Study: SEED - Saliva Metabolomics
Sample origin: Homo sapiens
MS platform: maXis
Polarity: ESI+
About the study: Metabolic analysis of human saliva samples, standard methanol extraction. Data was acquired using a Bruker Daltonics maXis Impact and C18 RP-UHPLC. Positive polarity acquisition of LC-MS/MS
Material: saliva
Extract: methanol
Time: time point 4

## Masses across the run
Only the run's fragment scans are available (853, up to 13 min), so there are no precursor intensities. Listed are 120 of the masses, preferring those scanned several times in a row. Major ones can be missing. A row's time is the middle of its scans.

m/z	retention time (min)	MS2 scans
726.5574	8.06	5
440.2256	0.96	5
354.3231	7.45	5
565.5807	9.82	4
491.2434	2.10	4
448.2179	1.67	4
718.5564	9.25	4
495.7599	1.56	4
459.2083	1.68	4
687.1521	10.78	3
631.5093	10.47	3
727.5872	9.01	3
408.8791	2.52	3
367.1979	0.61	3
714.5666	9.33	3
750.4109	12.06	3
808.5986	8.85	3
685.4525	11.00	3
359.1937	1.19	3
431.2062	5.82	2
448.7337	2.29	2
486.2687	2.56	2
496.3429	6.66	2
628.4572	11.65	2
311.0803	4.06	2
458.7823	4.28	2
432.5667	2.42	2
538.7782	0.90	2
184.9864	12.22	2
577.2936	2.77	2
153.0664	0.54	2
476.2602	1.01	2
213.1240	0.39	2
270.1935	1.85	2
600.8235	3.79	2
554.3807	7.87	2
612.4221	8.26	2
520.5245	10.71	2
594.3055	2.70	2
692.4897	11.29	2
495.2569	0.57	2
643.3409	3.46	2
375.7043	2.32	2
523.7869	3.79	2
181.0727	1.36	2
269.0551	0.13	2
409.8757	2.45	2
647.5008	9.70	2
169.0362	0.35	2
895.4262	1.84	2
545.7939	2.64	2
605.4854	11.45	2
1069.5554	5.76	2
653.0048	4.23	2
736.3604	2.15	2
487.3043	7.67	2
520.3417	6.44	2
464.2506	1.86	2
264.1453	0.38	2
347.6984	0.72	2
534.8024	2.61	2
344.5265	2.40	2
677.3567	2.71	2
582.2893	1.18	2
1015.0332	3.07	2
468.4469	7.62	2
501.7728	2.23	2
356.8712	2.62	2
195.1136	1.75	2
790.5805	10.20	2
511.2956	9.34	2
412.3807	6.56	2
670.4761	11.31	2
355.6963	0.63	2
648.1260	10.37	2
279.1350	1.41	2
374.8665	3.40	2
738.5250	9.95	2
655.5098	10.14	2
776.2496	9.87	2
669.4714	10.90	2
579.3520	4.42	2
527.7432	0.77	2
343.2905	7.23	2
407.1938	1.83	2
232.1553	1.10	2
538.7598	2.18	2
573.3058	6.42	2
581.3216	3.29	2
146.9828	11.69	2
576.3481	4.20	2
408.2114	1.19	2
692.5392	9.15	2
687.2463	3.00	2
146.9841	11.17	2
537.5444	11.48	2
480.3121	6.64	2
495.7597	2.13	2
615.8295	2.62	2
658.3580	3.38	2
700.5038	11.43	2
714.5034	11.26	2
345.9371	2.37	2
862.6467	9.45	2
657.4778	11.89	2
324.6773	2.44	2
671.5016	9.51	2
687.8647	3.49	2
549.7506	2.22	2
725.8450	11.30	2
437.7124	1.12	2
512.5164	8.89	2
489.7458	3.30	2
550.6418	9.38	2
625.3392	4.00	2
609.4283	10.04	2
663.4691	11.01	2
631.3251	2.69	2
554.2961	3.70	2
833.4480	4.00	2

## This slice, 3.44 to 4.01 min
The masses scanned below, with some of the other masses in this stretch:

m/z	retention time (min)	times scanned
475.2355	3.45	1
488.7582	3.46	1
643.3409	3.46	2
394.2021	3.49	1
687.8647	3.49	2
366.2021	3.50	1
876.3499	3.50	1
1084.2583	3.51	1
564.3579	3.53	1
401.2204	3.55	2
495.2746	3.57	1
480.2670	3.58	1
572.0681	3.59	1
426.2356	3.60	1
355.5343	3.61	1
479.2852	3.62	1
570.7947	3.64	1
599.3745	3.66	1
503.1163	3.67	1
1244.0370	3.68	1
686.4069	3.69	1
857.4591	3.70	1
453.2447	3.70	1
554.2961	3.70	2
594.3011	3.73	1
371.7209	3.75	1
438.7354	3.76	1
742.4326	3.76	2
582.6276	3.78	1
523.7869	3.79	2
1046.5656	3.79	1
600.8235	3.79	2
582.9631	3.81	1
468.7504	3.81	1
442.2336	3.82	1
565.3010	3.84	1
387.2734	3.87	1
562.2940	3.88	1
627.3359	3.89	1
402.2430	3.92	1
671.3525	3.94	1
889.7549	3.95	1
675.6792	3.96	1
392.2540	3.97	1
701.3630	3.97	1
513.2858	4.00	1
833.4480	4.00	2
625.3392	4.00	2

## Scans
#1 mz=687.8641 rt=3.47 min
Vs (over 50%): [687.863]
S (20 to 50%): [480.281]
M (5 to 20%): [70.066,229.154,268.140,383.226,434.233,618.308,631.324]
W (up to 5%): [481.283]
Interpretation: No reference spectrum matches. No formula scored well. Fragments with one fitting formula: 70.066 C4H8N+.

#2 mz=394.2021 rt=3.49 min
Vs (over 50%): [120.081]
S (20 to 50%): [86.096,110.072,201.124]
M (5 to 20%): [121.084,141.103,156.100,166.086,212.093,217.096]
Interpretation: Fragment formulas: 212.093 C10H14NO4+, 201.124 C9H17N2O3+, 166.086 C9H12NO2+, 120.081 C8H10N+, 110.072 C5H8N3+, 86.096 C5H12N+. [M+H]+ of C19H27N3O6; a weak lead is Leu-Asp-Phe, CC(C)CC(N)C(=O)NC(CC(=O)O)C(=O)NC(Cc1ccccc1)C(=O)O or something close to it.

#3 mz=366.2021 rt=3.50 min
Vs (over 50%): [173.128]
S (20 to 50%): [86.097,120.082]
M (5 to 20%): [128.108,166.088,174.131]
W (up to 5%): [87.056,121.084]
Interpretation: Fragments: 173.128 C8H17N2O2+, 86.097 C5H12N+. [M+H]+ of C18H27N3O5; a weak lead is Ser-Leu-Phe, CC(C)CC(NC(=O)C(N)CO)C(=O)NC(Cc1ccccc1)C(=O)O or something close to it.
Ranked candidates for C18H27N3O5 [M+H]+:
  Ser-Leu-Phe, CC(C)CC(NC(=O)C(N)CO)C(=O)NC(Cc1ccccc1)C(=O)O (0.26)
  Ser-Ile-Phe, CCC(C)C(NC(=O)C(N)CO)C(=O)NC(Cc1ccccc1)C(=O)O (0.07)
  something else (0.67)

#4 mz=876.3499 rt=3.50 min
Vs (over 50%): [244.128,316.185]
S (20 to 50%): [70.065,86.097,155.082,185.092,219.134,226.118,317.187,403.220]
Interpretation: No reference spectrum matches. No formula scored well. Fragments with one fitting formula: 86.097 C5H12N+, 70.065 C4H8N+.

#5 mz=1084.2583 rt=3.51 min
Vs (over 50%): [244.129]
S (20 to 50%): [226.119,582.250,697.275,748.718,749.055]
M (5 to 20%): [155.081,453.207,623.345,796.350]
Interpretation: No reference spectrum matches. No formula scored well.

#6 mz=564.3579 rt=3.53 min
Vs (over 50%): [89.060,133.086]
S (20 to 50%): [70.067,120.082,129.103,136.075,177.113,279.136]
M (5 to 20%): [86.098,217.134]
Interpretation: Assigned product ions: 177.113 C8H17O4+, 133.086 C6H13O3+, 89.060 C4H9O2+. Ion formula probably C24H54NO13+.

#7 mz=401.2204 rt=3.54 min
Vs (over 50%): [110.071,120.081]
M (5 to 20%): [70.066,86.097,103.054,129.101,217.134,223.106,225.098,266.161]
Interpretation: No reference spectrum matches. No formula scored well. Fragments with one fitting formula: 86.097 C5H12N+, 70.066 C4H8N+.

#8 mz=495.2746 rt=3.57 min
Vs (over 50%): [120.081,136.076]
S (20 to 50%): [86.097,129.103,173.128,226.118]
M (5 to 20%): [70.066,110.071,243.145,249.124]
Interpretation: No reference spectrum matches. No formula scored well. Fragments with one fitting formula: 86.097 C5H12N+, 70.066 C4H8N+.

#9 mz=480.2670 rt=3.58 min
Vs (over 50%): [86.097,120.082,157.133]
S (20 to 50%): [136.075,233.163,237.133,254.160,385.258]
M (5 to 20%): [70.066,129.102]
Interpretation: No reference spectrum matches. No formula scored well. Fragments with one fitting formula: 120.082 C8H10N+, 86.097 C5H12N+, 70.066 C4H8N+.

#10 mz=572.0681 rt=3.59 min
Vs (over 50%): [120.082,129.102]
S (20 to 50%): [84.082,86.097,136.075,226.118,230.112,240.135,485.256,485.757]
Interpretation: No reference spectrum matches. No formula scored well. Fragments with one fitting formula: 120.082 C8H10N+, 86.097 C5H12N+, 84.082 C5H10N+.

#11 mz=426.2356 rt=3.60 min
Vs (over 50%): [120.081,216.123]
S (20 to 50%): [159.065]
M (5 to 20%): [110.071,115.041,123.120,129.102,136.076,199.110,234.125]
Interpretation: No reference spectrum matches. No formula scored well.

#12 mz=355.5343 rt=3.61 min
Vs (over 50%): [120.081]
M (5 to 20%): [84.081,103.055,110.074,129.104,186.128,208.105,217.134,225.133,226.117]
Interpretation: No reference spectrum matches. No formula scored well. Fragments with one fitting formula: 84.081 C5H10N+.

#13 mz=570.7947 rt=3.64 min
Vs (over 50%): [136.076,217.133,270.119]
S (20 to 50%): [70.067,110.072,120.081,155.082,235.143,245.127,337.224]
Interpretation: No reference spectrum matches. No formula scored well. Fragments with one fitting formula: 70.067 C4H8N+.

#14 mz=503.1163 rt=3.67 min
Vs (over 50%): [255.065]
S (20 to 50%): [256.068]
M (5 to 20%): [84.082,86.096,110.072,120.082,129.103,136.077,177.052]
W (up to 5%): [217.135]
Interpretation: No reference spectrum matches. No formula scored well. Fragments with one fitting formula: 120.082 C8H10N+, 86.096 C5H12N+, 84.082 C5H10N+.

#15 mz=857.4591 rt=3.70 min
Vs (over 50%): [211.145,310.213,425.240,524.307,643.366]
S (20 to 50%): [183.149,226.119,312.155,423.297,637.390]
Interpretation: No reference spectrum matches. No formula scored well.

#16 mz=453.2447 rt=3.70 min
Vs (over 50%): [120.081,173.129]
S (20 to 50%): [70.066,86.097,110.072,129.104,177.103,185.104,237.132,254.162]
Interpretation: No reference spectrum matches. No formula scored well. Fragments with one fitting formula: 86.097 C5H12N+, 70.066 C4H8N+.

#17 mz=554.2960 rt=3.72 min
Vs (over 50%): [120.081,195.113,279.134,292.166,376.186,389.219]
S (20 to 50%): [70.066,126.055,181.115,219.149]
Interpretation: Ion formula probably C24H40N7O8+. The call may need more than this one scan.

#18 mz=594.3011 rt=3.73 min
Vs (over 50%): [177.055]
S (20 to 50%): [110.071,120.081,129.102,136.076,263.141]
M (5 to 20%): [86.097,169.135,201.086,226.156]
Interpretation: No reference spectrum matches. No formula scored well. Fragments with one fitting formula: 86.097 C5H12N+.

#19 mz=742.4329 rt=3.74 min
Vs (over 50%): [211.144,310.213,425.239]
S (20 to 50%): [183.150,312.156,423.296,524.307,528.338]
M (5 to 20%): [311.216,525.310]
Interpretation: Fragment formulas: 211.144 C11H19N2O2+, 183.150 C10H19N2O+. Ion C34H60N7O11+, likely [M+H]+ of C34H59N7O11; structure open.

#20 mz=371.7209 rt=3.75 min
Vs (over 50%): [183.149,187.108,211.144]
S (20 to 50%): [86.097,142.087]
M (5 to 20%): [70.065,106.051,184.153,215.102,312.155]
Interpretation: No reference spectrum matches. No formula scored well. Fragments with one fitting formula: 86.097 C5H12N+, 70.065 C4H8N+.

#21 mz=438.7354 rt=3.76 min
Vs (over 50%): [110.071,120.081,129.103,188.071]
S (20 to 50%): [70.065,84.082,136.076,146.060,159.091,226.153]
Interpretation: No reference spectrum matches. No formula scored well. Fragments with one fitting formula: 84.082 C5H10N+, 70.065 C4H8N+.

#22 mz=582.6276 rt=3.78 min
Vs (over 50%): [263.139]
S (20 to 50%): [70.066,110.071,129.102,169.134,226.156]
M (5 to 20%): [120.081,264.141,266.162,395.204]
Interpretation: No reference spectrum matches. No formula scored well. Fragments with one fitting formula: 70.066 C4H8N+.

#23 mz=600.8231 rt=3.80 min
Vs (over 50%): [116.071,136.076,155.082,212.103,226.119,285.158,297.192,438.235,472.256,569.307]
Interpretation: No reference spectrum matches. No formula scored well. Fragments with one fitting formula: 116.071 C5H10NO2+.

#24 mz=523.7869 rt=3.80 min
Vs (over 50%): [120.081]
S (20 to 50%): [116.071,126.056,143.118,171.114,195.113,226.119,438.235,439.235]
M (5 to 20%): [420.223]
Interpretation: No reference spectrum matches. No formula scored well. Fragments with one fitting formula: 116.071 C5H10NO2+.

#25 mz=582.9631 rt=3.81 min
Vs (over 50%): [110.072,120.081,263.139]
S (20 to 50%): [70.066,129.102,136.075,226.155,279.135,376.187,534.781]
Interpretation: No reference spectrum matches. No formula scored well. Fragments with one fitting formula: 70.066 C4H8N+.

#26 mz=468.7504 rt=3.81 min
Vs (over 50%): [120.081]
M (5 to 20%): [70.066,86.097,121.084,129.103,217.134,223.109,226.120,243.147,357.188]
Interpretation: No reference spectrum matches. No formula scored well. Fragments with one fitting formula: 86.097 C5H12N+, 70.066 C4H8N+.

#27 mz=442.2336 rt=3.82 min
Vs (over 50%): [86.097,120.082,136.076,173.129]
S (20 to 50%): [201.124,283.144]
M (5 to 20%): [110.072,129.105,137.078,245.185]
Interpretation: Peaks explained: 136.076 C8H10NO+, 120.082 C8H10N+. Ion C24H32N3O5+, likely [M+H]+ of C24H31N3O5; structure open.
Ranked candidates for C24H31N3O5 [M+H]+:
  Tyr-Phe-Leu, CC(C)CC(NC(=O)C(Cc1ccccc1)NC(=O)C(N)Cc1ccc(O)cc1)C(=O)O (0.14)
  Phe-Tyr-Ile, CCC(C)C(NC(=O)C(Cc1ccc(O)cc1)NC(=O)C(N)Cc1ccccc1)C(=O)O (0.10)
  Tyr-Phe-Ile, CCC(C)C(NC(=O)C(Cc1ccccc1)NC(=O)C(N)Cc1ccc(O)cc1)C(=O)O (0.10)
  Phe-Tyr-Leu, CC(C)CC(NC(=O)C(Cc1ccc(O)cc1)NC(=O)C(N)Cc1ccccc1)C(=O)O (0.09)
  Phe-Ile-Tyr, CCC(C)C(NC(=O)C(N)Cc1ccccc1)C(=O)NC(Cc1ccc(O)cc1)C(=O)O (0.05)
  something else (0.52)

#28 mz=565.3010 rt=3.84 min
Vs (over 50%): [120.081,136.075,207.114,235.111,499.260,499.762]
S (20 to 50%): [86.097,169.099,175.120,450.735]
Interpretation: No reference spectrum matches. No formula scored well. Fragments with one fitting formula: 86.097 C5H12N+.

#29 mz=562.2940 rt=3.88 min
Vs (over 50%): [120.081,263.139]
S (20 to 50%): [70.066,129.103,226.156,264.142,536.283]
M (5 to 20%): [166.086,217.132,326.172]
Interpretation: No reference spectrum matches. No formula scored well. Fragments with one fitting formula: 70.066 C4H8N+.

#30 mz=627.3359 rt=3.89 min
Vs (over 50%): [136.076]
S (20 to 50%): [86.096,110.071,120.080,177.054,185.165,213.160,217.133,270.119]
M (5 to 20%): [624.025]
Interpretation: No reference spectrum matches. No formula scored well. Fragments with one fitting formula: 86.096 C5H12N+.

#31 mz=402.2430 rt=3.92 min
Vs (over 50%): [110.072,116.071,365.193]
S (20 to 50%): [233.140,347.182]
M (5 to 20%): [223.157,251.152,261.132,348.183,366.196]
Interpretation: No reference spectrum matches. No formula scored well. Fragments with one fitting formula: 116.071 C5H10NO2+.

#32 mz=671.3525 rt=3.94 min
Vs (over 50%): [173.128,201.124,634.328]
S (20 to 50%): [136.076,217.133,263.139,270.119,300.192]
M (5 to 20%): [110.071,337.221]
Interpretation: Ion formula probably C32H47N8O8+. The call may need more than this one scan.

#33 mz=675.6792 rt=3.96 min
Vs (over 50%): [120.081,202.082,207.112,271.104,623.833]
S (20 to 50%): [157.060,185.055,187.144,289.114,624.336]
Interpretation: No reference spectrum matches. No formula scored well.

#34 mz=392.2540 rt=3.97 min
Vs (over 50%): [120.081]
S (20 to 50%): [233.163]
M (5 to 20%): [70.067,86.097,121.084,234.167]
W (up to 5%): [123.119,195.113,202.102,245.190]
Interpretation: [M+H]+ of C21H33N3O4; a weak lead is Phe-Leu-Ile, CCC(C)C(NC(=O)C(CC(C)C)NC(=O)C(N)Cc1ccccc1)C(=O)O or something close to it. A better scan would help confirm this.

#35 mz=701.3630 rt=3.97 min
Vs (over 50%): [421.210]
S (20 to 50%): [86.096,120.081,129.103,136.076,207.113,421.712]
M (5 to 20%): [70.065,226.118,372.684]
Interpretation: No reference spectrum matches. No formula scored well. Fragments with one fitting formula: 86.096 C5H12N+, 70.065 C4H8N+.

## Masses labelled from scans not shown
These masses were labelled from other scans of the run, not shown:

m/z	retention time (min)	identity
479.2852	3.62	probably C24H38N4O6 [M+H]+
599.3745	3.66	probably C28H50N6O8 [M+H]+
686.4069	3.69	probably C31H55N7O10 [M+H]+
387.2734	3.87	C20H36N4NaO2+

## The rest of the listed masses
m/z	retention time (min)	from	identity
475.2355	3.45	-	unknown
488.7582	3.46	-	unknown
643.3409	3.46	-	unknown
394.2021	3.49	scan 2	tentatively Leu-Asp-Phe or an isomer, C19H27N3O6 [M+H]+
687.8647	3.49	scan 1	unknown
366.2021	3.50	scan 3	tentatively Ser-Leu-Phe or an isomer, C18H27N3O5 [M+H]+
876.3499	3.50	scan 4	unknown
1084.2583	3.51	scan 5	unknown
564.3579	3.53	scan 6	tentatively C24H54NO13+
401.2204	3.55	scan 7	unknown
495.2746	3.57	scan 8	unknown
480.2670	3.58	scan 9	unknown
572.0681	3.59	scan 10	unknown
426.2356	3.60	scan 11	unknown
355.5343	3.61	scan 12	unknown
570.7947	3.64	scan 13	unknown
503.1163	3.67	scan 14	unknown
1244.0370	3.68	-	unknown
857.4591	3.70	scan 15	unknown
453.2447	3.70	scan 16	unknown
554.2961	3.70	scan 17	tentatively C24H40N7O8+
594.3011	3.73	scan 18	unknown
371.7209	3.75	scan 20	unknown
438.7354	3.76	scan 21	unknown
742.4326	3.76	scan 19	probably C34H59N7O11 [M+H]+
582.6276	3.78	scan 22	unknown
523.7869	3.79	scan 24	unknown
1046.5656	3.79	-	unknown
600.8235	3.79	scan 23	unknown
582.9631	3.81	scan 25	unknown
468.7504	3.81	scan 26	unknown
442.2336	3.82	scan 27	probably C24H31N3O5 [M+H]+
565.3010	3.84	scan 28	unknown
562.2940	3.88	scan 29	unknown
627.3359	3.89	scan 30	unknown
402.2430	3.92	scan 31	unknown
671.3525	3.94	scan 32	tentatively C32H47N8O8+
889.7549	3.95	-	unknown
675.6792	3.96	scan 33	unknown
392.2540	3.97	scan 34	tentatively Phe-Leu-Ile or an isomer, C21H33N3O4 [M+H]+
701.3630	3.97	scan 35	unknown
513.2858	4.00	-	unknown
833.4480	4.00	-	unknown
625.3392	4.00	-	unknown